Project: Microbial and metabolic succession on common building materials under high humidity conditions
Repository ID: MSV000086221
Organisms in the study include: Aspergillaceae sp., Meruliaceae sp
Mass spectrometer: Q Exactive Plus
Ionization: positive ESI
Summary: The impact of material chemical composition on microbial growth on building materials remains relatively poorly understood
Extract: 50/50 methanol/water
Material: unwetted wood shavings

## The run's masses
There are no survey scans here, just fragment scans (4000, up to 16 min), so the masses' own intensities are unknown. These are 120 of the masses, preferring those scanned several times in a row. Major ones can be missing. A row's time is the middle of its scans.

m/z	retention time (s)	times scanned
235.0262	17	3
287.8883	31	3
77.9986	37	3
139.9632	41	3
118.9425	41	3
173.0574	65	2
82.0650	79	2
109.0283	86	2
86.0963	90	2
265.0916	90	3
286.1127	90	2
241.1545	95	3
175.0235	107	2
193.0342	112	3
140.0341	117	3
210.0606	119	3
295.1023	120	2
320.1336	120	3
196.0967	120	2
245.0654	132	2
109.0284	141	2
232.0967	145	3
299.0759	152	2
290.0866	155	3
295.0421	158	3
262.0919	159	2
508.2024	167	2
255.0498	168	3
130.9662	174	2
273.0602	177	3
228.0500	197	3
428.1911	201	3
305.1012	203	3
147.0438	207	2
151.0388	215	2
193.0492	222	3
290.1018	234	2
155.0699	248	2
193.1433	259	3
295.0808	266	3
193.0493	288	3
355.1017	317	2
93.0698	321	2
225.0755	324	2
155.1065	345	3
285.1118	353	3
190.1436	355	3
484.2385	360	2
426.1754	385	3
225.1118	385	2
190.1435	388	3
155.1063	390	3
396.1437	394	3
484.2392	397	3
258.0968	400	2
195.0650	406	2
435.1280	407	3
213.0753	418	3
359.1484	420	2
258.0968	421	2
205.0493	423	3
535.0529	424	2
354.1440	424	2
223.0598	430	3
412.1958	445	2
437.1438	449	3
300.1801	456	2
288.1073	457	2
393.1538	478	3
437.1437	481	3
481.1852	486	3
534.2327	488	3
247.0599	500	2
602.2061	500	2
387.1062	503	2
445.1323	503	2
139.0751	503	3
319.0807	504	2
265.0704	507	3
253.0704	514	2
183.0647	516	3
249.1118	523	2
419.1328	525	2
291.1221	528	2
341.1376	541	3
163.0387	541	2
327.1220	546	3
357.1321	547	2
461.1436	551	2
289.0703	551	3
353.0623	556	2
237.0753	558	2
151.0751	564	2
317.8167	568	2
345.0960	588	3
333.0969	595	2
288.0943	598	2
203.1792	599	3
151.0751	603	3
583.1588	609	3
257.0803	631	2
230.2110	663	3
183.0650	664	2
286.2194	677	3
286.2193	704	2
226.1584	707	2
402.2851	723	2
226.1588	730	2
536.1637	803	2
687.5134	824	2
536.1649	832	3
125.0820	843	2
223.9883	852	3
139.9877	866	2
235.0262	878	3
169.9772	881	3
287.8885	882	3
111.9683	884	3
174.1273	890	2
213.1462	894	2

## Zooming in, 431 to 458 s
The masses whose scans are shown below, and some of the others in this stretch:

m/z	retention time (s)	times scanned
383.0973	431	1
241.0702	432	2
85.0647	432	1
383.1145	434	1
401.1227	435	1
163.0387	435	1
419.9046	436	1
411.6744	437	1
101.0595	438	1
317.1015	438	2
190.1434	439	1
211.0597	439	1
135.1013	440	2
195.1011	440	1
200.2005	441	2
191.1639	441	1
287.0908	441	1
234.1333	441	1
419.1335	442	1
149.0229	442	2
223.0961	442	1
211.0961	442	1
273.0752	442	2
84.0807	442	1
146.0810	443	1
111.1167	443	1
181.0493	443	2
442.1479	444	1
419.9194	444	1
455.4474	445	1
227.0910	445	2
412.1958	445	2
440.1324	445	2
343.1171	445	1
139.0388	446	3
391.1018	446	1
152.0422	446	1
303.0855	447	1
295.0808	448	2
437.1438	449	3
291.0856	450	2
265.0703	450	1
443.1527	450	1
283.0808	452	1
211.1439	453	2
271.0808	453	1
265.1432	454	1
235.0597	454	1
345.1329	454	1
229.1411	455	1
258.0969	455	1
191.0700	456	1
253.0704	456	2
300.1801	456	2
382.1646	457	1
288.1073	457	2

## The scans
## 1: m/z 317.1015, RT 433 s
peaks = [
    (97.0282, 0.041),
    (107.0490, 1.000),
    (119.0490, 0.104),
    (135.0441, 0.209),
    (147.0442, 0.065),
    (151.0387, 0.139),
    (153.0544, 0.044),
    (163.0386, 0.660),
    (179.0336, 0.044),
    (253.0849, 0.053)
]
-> Ion C17H17O6+, likely [M+H]+ of C17H16O6; structure open. Estimated probability 0.89.
Assigned peaks: 97.0282: C5H5O2+ | 107.0490: C7H7O+ | 119.0490: C8H7O+ | 135.0441: C8H7O2+ | 147.0442: C9H7O2+ | 151.0387: C8H7O3+ | 153.0544: C8H9O3+ | 163.0386: C9H7O3+ | 179.0336: C9H7O4+ | 253.0849: C16H13O3+

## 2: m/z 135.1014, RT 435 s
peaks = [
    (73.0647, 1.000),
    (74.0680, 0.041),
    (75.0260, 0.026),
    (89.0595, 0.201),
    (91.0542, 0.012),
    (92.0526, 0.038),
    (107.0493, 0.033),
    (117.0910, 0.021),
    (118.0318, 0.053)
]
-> Likely 2-(2-Ethoxyethoxy)ethanol, CCOCCOCCO (C6H14O3, [M+H]+). Estimated probability 0.80.
Structure candidates for C6H14O3 [M+H]+, most likely first: 0.80 2-(2-Ethoxyethoxy)ethanol, CCOCCOCCO | 0.20 not listed
Assigned peaks: 73.0647: C4H9O+ from *CCOCC | 89.0595: C4H9O2+

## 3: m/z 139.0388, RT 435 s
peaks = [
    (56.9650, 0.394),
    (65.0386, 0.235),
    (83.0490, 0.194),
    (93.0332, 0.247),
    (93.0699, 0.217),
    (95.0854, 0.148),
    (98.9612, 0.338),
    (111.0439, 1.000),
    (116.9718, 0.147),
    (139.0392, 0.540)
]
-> Tentatively 3,4-Dihydroxybenzaldehyde, O=Cc1ccc(O)c(O)c1 (C7H6O3, [M+H]+). Estimated probability 0.59.
Structure candidates for C7H6O3 [M+H]+, most likely first: 0.59 3,4-Dihydroxybenzaldehyde, O=Cc1ccc(O)c(O)c1 | 0.06 2,3-Dihydroxybenzaldehyde, O=Cc1cccc(O)c1O | 0.04 2,5-Dihydroxybenzaldehyde, O=Cc1cc(O)ccc1O | 0.31 not listed
Assigned peaks: 65.0386: C5H5+ | 83.0490: C5H7O+ | 93.0332: C6H5O+ | 111.0439: C6H7O2+ | 139.0392: precursor

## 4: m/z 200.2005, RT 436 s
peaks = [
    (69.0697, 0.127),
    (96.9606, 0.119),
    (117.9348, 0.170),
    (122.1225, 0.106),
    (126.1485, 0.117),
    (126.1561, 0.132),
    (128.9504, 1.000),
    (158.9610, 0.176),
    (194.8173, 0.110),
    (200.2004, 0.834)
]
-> Ion formula probably C12H26NO+. Some main peaks are unassigned, so the spectrum may be mixed.

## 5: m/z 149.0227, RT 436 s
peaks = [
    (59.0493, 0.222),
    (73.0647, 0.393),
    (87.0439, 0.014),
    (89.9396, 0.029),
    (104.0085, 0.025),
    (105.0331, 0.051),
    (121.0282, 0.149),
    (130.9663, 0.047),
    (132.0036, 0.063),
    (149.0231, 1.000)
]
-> Ion formula probably C8H5O3+. Possibly formed in the source.

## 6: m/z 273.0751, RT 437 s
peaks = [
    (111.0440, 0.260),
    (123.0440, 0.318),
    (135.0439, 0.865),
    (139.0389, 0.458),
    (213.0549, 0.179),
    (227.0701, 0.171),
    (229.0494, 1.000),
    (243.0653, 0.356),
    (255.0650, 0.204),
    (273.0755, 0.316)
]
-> Composition C15H13O5+; not identified further. Estimated probability 1.00.
Assigned peaks: 111.0440: C6H7O2+ | 123.0440: C7H7O2+ | 135.0439: C8H7O2+ | 139.0389: C7H7O3+ | 213.0549: C13H9O3+ | 227.0701: C14H11O3+ | 229.0494: C13H9O4+ | 243.0653: C14H11O4+ | 255.0650: C15H11O4+ | 273.0755: precursor

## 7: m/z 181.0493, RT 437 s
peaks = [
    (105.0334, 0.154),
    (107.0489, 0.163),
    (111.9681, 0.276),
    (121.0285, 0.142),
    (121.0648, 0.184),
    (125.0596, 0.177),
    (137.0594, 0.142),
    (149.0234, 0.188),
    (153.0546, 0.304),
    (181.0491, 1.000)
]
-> Composition C9H9O4+; not identified further. Possibly formed in the source. Estimated probability 1.00.
Assigned peaks: 105.0334: C7H5O+ | 107.0489: C7H7O+ | 121.0285: C7H5O2+ | 125.0596: C7H9O2+ | 137.0594: C8H9O2+ | 149.0234: C8H5O3+ | 153.0546: C8H9O3+ | 181.0491: precursor

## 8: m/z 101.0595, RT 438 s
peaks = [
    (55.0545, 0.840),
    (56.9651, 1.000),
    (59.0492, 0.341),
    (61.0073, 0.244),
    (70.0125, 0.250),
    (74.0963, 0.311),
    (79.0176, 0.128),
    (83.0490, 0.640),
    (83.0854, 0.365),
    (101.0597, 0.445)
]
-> Composition C5H9O2+; not identified further. Possibly formed in the source.

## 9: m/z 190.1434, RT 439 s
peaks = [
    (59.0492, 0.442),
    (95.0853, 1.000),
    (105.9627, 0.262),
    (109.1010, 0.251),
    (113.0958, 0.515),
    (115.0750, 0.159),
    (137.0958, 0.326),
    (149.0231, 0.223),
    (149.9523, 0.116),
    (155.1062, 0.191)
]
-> Ion C9H20NO3+, likely [M+NH4]+ of C9H16O3; structure open. Estimated probability 0.96.
Assigned peaks: 59.0492: C3H7O+ | 95.0853: C7H11+ | 109.1010: C8H13+ | 113.0958: C7H13O+ | 115.0750: C6H11O2+ | 137.0958: C9H13O+ | 155.1062: C9H15O2+

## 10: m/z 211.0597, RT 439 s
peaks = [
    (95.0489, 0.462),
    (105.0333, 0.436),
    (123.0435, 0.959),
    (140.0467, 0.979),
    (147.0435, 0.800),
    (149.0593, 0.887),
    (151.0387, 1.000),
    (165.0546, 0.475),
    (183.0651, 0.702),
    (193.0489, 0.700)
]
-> Composition C10H11O5+; not identified further. Estimated probability 1.00.
Assigned peaks: 95.0489: C6H7O+ | 105.0333: C7H5O+ | 123.0435: C7H7O2+ | 140.0467: C7H8O3+• | 147.0435: C9H7O2+ | 149.0593: C9H9O2+ | 151.0387: C8H7O3+ | 165.0546: C9H9O3+ | 183.0651: C9H11O4+ | 193.0489: C10H9O4+

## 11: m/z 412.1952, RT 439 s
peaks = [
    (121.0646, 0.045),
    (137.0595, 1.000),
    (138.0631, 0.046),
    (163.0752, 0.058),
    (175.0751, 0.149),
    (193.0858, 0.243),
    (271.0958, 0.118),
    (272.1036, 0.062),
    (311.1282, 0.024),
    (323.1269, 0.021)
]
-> Ion C20H30NO8+, likely [M+NH4]+ of C20H26O8; structure open. Estimated probability 0.98.
Assigned peaks: 121.0646: C8H9O+ | 137.0595: C8H9O2+ | 163.0752: C10H11O2+ | 175.0751: C11H11O2+ | 193.0858: C11H13O3+

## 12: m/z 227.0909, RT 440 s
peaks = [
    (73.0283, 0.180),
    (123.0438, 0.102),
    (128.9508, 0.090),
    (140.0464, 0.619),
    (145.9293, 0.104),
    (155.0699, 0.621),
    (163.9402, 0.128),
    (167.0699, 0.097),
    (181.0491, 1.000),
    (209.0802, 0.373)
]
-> Likely COc1cc(C(=O)CCO)cc(OC)c1O (C11H14O5, [M+H]+). Estimated probability 0.73.
Structure candidates for C11H14O5 [M+H]+, most likely first: 0.73 COc1cc(C(=O)CCO)cc(OC)c1O | 0.27 not listed
Assigned peaks: 73.0283: C3H5O2+ | 123.0438: C7H7O2+ | 140.0464: C7H8O3+• | 155.0699: C8H11O3+ from *c1cc(OC)c(O)c(OC)c1 | 167.0699: C9H11O3+ | 181.0491: C9H9O4+ | 209.0802: C11H13O4+

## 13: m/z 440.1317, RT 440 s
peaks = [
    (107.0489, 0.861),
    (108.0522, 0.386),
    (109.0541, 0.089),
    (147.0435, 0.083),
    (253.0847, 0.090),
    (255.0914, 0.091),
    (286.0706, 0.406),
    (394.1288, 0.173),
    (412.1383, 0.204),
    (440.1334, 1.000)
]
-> By mass alone: 107.0489 C7H7O+. Tentative formulas, best first: C15H26N3O10S+ 0.28.

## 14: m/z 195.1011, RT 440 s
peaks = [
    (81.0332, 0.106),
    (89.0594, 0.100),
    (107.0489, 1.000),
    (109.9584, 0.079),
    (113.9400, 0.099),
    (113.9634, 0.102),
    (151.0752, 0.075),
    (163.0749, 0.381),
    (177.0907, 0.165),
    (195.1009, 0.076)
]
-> Ion C11H15O3+, likely [M+H]+ of C11H14O3; structure open. This scan alone may not settle the call. Estimated probability 0.75.
Assigned peaks: 81.0332: C5H5O+ | 107.0489: C7H7O+ | 151.0752: C9H11O2+ | 163.0749: C10H11O2+ | 177.0907: C11H13O2+ | 195.1009: precursor

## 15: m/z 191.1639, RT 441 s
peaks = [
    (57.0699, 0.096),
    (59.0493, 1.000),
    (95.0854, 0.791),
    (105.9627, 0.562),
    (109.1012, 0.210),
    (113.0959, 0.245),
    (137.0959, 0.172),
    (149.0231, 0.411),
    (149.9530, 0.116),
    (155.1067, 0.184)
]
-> Ion C10H23O3+, likely [M+H]+ of C10H22O3; structure open. Estimated probability 0.87. Likely class: Organooxygen compounds.
Assigned peaks: 57.0699: C4H9+ | 59.0493: C3H7O+ | 95.0854: C7H11+ | 109.1012: C8H13+ | 113.0959: C7H13O+

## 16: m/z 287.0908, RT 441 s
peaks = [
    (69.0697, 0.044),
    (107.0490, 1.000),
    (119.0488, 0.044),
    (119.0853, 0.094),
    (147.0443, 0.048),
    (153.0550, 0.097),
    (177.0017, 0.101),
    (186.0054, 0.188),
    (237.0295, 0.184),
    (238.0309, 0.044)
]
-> Composition C16H15O5+; not identified further. Estimated probability 0.99.
Assigned peaks: 69.0697: C5H9+ | 107.0490: C7H7O+ | 119.0488: C8H7O+ | 119.0853: C9H11+ | 147.0443: C9H7O2+ | 153.0550: C8H9O3+

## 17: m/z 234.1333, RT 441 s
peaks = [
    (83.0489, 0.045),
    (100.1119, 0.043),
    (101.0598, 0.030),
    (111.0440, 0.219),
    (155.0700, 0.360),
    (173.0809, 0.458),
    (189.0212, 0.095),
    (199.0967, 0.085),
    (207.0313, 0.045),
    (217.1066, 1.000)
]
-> Composition C10H20NO5+; not identified further. Estimated probability 1.00.
Assigned peaks: 83.0489: C5H7O+ | 111.0440: C6H7O2+ | 155.0700: C8H11O3+ | 173.0809: C8H13O4+ | 199.0967: C10H15O4+ | 217.1066: C10H17O5+

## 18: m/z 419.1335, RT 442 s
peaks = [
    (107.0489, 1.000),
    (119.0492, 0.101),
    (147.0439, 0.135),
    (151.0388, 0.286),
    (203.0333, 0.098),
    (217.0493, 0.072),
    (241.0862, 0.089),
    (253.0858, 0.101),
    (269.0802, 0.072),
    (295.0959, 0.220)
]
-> [M+H]+ of C21H22O9; a weak lead is O=C1c2ccc(O)c(C3OC(CO)C(O)C(O)C3O)c2OCC1c1ccc(O)cc1 or something close to it. Estimated probability 0.50.
Structure candidates, most likely first: 0.09 O=C1c2ccc(O)c(C3OC(CO)C(O)C(O)C3O)c2OCC1c1ccc(O)cc1 as [M+H]+ | 0.06 Coatlin A, O=C(c1ccc(O)c(C2OC(CO)C(O)C(O)C2O)c1O)C(O)Cc1ccc(O)cc1 as [M+H-H2O]+ | 0.85 not listed
Assigned peaks: 107.0489: C7H7O+ | 119.0492: C8H7O+ | 147.0439: C9H7O2+ | 151.0388: C8H7O3+ | 203.0333: C11H7O4+ | 217.0493: C12H9O4+ | 241.0862: C15H13O3+ | 253.0858: C16H13O3+ | 269.0802: C16H13O4+ | 295.0959: C18H15O4+

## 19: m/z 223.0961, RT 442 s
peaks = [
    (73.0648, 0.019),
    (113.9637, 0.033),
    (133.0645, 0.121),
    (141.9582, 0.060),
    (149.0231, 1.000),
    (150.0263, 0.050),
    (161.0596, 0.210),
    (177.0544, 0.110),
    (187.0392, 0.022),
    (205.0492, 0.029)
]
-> Tentatively Diethyl phthalate, CCOC(=O)c1ccccc1C(=O)OCC (C12H14O4, [M+H]+). Estimated probability 0.61. Likely class: Benzene and substituted derivatives.
Structure candidates for C12H14O4 [M+H]+, most likely first: 0.61 Diethyl phthalate, CCOC(=O)c1ccccc1C(=O)OCC | 0.39 not listed
Assigned peaks: 133.0645: C9H9O+ | 149.0231: C8H5O3+ | 161.0596: C10H9O2+ | 177.0544: C10H9O3+

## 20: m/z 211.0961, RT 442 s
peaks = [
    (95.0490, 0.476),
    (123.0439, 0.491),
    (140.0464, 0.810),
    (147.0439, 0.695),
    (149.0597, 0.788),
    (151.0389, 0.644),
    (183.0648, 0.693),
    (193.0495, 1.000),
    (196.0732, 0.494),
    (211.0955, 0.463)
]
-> Ion formula probably C11H15O4+. Estimated probability 0.84.
Assigned peaks: 95.0490: C6H7O+ | 123.0439: C7H7O2+ | 140.0464: C7H8O3+• | 147.0439: C9H7O2+ | 149.0597: C9H9O2+ | 151.0389: C8H7O3+ | 183.0648: C9H11O4+ | 196.0732: C10H12O4+• | 211.0955: precursor

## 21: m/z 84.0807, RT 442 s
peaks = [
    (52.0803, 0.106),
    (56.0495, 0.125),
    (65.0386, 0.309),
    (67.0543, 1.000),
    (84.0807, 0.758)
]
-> Ion C5H10N+, likely [M+H]+ of C5H9N; structure open. Estimated probability 0.80.
Structure candidates for C5H9N [M+H]+, most likely first: 0.28 3-methylcyclobut-2-en-1-amine, CC1=CC(N)C1 | 0.06 2-methylcyclobut-2-en-1-amine, CC1=CCC1N | 0.04 2-methyl-3-methylideneazetidine, C=C1CNC1C | 0.62 not listed
Assigned peaks: 56.0495: C3H6N+ | 67.0543: C5H7+ | 84.0807: precursor

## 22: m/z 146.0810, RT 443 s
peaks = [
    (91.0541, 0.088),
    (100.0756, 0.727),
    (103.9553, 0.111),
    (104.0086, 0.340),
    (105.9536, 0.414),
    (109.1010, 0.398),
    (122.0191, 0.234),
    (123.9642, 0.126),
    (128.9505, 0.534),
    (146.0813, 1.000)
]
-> Ion C6H12NO3+, likely [M+H]+ of C6H11NO3; structure open. Some main peaks are unassigned, so the spectrum may be mixed.

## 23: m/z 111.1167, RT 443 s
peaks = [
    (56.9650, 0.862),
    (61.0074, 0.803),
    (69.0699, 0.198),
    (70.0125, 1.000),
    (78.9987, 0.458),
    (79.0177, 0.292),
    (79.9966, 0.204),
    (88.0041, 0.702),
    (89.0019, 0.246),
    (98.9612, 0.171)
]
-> Ion formula probably C8H15+. Possibly formed in the source. Some main peaks are unassigned, so the spectrum may be mixed.

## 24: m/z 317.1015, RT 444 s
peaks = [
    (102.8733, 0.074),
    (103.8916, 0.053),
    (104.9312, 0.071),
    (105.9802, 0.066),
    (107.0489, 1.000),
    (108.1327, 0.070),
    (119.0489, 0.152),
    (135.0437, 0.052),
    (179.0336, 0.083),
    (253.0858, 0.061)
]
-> Composition C17H17O6+; not identified further. Estimated probability 0.96.
Assigned peaks: 107.0489: C7H7O+ | 119.0489: C8H7O+ | 135.0437: C8H7O2+ | 179.0336: C9H7O4+ | 253.0858: C16H13O3+

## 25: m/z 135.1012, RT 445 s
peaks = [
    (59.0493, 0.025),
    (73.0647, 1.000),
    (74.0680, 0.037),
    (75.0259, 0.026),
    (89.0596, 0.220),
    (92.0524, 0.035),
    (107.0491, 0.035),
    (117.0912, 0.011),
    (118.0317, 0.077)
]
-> Likely 2-(2-Ethoxyethoxy)ethanol, CCOCCOCCO (C6H14O3, [M+H]+). Estimated probability 0.80. Likely class: Organooxygen compounds.
Structure candidates for C6H14O3 [M+H]+, most likely first: 0.80 2-(2-Ethoxyethoxy)ethanol, CCOCCOCCO | 0.20 not listed
Assigned peaks: 73.0647: C4H9O+ from *CCOCC | 89.0596: C4H9O2+

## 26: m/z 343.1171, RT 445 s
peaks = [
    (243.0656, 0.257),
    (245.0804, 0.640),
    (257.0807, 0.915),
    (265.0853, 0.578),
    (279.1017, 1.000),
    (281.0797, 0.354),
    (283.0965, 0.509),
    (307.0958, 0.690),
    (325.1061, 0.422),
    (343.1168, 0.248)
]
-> Composition C19H19O6+; not identified further. Estimated probability 0.99.
Assigned peaks: 243.0656: C14H11O4+ | 245.0804: C14H13O4+ | 257.0807: C15H13O4+ | 265.0853: C17H13O3+ | 279.1017: C18H15O3+ | 281.0797: C17H13O4+ | 283.0965: C17H15O4+ | 307.0958: C19H15O4+ | 325.1061: C19H17O5+ | 343.1168: precursor

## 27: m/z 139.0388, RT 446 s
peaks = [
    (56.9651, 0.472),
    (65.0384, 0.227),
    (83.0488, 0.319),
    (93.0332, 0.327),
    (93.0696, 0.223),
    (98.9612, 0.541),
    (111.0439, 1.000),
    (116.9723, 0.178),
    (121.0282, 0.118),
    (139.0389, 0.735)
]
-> Composition C7H7O3+; not identified further. Estimated probability 1.00.
Assigned peaks: 65.0384: C5H5+ | 83.0488: C5H7O+ | 93.0332: C6H5O+ | 111.0439: C6H7O2+ | 121.0282: C7H5O2+ | 139.0389: precursor

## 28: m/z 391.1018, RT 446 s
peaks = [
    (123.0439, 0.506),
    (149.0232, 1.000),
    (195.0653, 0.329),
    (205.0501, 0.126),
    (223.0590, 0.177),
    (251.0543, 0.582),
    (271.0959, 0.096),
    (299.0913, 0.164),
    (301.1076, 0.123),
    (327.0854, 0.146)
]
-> Composition C19H19O9+; not identified further. Estimated probability 0.96.
Assigned peaks: 123.0439: C7H7O2+ | 149.0232: C8H5O3+ | 195.0653: C10H11O4+ | 205.0501: C11H9O4+ | 223.0590: C11H11O5+ | 251.0543: C12H11O6+ | 271.0959: C16H15O4+ | 299.0913: C17H15O5+ | 301.1076: C17H17O5+ | 327.0854: C18H15O6+

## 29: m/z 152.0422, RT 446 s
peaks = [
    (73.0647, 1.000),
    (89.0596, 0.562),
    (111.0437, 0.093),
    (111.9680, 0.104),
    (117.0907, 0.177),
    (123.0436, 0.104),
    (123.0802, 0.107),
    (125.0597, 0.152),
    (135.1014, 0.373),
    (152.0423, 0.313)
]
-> No confident match or formula.

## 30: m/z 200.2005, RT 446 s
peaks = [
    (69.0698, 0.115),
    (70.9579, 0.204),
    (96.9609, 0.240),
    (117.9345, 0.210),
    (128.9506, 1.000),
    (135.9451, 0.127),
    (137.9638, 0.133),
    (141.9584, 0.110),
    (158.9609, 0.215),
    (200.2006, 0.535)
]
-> Ion formula probably C12H26NO+. This spectrum alone may not be enough to confirm it. Some main peaks are unassigned, so the spectrum may be mixed.

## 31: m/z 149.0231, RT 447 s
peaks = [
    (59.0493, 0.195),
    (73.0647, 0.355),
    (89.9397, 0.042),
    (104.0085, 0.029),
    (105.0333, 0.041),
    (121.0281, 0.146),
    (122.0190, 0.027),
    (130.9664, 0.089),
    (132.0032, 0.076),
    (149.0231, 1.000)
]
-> Ion formula probably C8H5O3+. Possibly formed in the source.

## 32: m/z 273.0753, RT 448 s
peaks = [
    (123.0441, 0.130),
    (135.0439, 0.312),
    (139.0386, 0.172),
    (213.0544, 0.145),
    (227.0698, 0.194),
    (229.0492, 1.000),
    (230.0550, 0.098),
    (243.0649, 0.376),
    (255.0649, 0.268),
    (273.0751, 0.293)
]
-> Composition C15H13O5+; not identified further. Estimated probability 1.00.
Assigned peaks: 123.0441: C7H7O2+ | 135.0439: C8H7O2+ | 139.0386: C7H7O3+ | 213.0544: C13H9O3+ | 227.0698: C14H11O3+ | 229.0492: C13H9O4+ | 243.0649: C14H11O4+ | 255.0649: C15H11O4+ | 273.0751: precursor

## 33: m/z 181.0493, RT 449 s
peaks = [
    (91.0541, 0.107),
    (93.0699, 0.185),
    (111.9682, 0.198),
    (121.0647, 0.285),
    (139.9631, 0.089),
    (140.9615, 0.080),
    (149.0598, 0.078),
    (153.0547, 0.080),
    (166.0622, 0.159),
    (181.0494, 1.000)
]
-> Composition C9H9O4+; not identified further. Possibly formed in the source.

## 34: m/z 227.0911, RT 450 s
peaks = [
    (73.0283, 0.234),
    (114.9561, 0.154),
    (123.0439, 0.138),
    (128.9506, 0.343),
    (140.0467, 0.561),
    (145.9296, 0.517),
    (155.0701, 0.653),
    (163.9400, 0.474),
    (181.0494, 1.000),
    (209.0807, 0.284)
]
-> Ion C11H15O5+, likely [M+H]+ of C11H14O5; structure open. Estimated probability 0.94. Likely class: Organooxygen compounds.
Structure candidates for C11H14O5 [M+H]+, most likely first: 0.34 COc1cc(C(=O)CCO)cc(OC)c1O | 0.04 3-hydroxy-1-(3-hydroxy-4,5-dimethoxyphenyl)propan-1-one, COc1cc(C(=O)CCO)cc(O)c1OC | 0.62 not listed
Assigned peaks: 73.0283: C3H5O2+ | 123.0439: C7H7O2+ | 140.0467: C7H8O3+• | 155.0701: C8H11O3+ | 181.0494: C9H9O4+ | 209.0807: C11H13O4+

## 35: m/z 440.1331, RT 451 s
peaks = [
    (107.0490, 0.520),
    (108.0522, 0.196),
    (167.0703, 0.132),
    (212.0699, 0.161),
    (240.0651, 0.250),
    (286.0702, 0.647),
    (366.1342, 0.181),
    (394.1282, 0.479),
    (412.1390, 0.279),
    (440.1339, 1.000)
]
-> Mass differences fit CO to 412.1390, CH2O2 to 394.1282, C2H2O3 to 366.1342. Tentative formulas, best first: C15H26N3O10S+ 0.71. The first would be C15H25N3O10S as [M+H]+. If C15H26N3O10S+: assigned product ions: 412.1390 C14H26N3O9S+, 394.1282 C14H24N3O8S+, 286.0702 C7H16N3O7S+, 167.0703 C9H11O3+, 107.0490 C7H7O+.

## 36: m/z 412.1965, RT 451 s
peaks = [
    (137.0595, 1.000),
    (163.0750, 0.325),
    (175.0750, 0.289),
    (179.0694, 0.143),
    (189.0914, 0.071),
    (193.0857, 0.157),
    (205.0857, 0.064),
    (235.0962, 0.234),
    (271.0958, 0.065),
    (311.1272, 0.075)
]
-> Ion C20H30NO8+, likely [M+NH4]+ of C20H26O8; structure open. Estimated probability 0.95.
Assigned peaks: 137.0595: C8H9O2+ | 163.0750: C10H11O2+ | 175.0750: C11H11O2+ | 179.0694: C10H11O3+ | 189.0914: C12H13O2+ | 193.0857: C11H13O3+ | 205.0857: C12H13O3+ | 235.0962: C13H15O4+ | 311.1272: C19H19O4+

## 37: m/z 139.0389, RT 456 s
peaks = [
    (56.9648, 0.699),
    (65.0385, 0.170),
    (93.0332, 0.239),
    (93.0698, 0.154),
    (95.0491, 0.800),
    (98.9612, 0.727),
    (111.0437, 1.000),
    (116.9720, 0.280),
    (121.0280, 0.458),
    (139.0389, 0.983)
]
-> Composition C7H7O3+; not identified further. Estimated probability 1.00.
Assigned peaks: 65.0385: C5H5+ | 93.0332: C6H5O+ | 95.0491: C6H7O+ | 111.0437: C6H7O2+ | 121.0280: C7H5O2+ | 139.0389: precursor

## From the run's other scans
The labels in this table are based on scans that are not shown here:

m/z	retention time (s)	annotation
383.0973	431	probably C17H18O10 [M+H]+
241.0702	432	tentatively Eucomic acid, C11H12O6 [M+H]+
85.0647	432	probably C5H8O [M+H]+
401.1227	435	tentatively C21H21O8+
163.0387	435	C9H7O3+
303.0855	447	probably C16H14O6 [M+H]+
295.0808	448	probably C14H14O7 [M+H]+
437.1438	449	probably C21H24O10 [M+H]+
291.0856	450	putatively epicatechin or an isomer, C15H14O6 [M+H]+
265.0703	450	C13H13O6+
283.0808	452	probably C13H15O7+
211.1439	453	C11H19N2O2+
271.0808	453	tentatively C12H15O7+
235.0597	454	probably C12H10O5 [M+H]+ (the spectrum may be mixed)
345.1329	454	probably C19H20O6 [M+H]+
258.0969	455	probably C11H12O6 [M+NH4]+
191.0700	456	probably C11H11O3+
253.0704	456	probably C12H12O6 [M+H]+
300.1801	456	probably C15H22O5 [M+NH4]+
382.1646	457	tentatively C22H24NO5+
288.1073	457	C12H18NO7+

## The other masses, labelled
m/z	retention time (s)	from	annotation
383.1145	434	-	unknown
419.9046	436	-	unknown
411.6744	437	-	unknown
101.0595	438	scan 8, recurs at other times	probably C5H9O2+ (perhaps background, or a peak's tail)
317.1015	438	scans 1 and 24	probably C17H16O6 [M+H]+
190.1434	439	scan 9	probably C9H16O3 [M+NH4]+
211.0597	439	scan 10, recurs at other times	C10H11O5+ (perhaps background, or a peak's tail)
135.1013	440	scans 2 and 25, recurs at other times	likely 2-(2-Ethoxyethoxy)ethanol, C6H14O3 [M+H]+, usually a lab contaminant (perhaps background, or a peak's tail)
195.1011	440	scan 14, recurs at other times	probably C11H14O3 [M+H]+ (perhaps background, or a peak's tail)
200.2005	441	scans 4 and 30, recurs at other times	tentatively C12H26NO+ (the spectrum may be mixed) (perhaps background, or a peak's tail)
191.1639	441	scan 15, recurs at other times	probably C10H22O3 [M+H]+ (perhaps background, or a peak's tail)
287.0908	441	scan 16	C16H15O5+
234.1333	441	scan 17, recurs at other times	C10H20NO5+ (perhaps background, or a peak's tail)
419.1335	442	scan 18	tentatively O=C1c2ccc(O)c(C3OC(CO)C(O)C(O)C3O)c2OCC1c1ccc(O)cc1 or an isomer, C21H22O9 [M+H]+
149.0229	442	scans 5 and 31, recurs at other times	tentatively C8H5O3+ (perhaps background, or a peak's tail)
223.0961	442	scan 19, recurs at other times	tentatively Diethyl phthalate, C12H14O4 [M+H]+, usually a lab contaminant (perhaps background, or a peak's tail)
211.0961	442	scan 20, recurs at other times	tentatively C11H15O4+ (perhaps background, or a peak's tail)
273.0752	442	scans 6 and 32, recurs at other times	C15H13O5+ (perhaps background, or a peak's tail)
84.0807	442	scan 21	probably C5H9N [M+H]+
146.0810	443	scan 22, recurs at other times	probably C6H11NO3 [M+H]+ (the spectrum may be mixed) (perhaps background, or a peak's tail)
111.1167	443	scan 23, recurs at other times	tentatively C8H15+ (the spectrum may be mixed) (perhaps background, or a peak's tail)
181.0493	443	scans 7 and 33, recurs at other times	C9H9O4+ (perhaps background, or a peak's tail)
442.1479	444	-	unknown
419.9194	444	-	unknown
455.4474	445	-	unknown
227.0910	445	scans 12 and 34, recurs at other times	likely COc1cc(C(=O)CCO)cc(OC)c1O, C11H14O5 [M+H]+ (perhaps background, or a peak's tail)
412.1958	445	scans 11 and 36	probably C20H26O8 [M+NH4]+
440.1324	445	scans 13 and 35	unknown
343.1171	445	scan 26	C19H19O6+
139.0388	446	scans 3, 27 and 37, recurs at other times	tentatively 3,4-Dihydroxybenzaldehyde, C7H6O3 [M+H]+ (perhaps background, or a peak's tail)
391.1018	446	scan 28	C19H19O9+
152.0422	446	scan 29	unknown
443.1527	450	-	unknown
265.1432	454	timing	probably [M+H-H2O]+ of the molecule that gives 300.1801 (C15H22O5)
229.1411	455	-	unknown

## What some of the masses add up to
- At 456 s, 2 masses probably come from one molecule, C15H22O5: 300.1801 [M+NH4]+ and 265.1432 [M+H-H2O]+.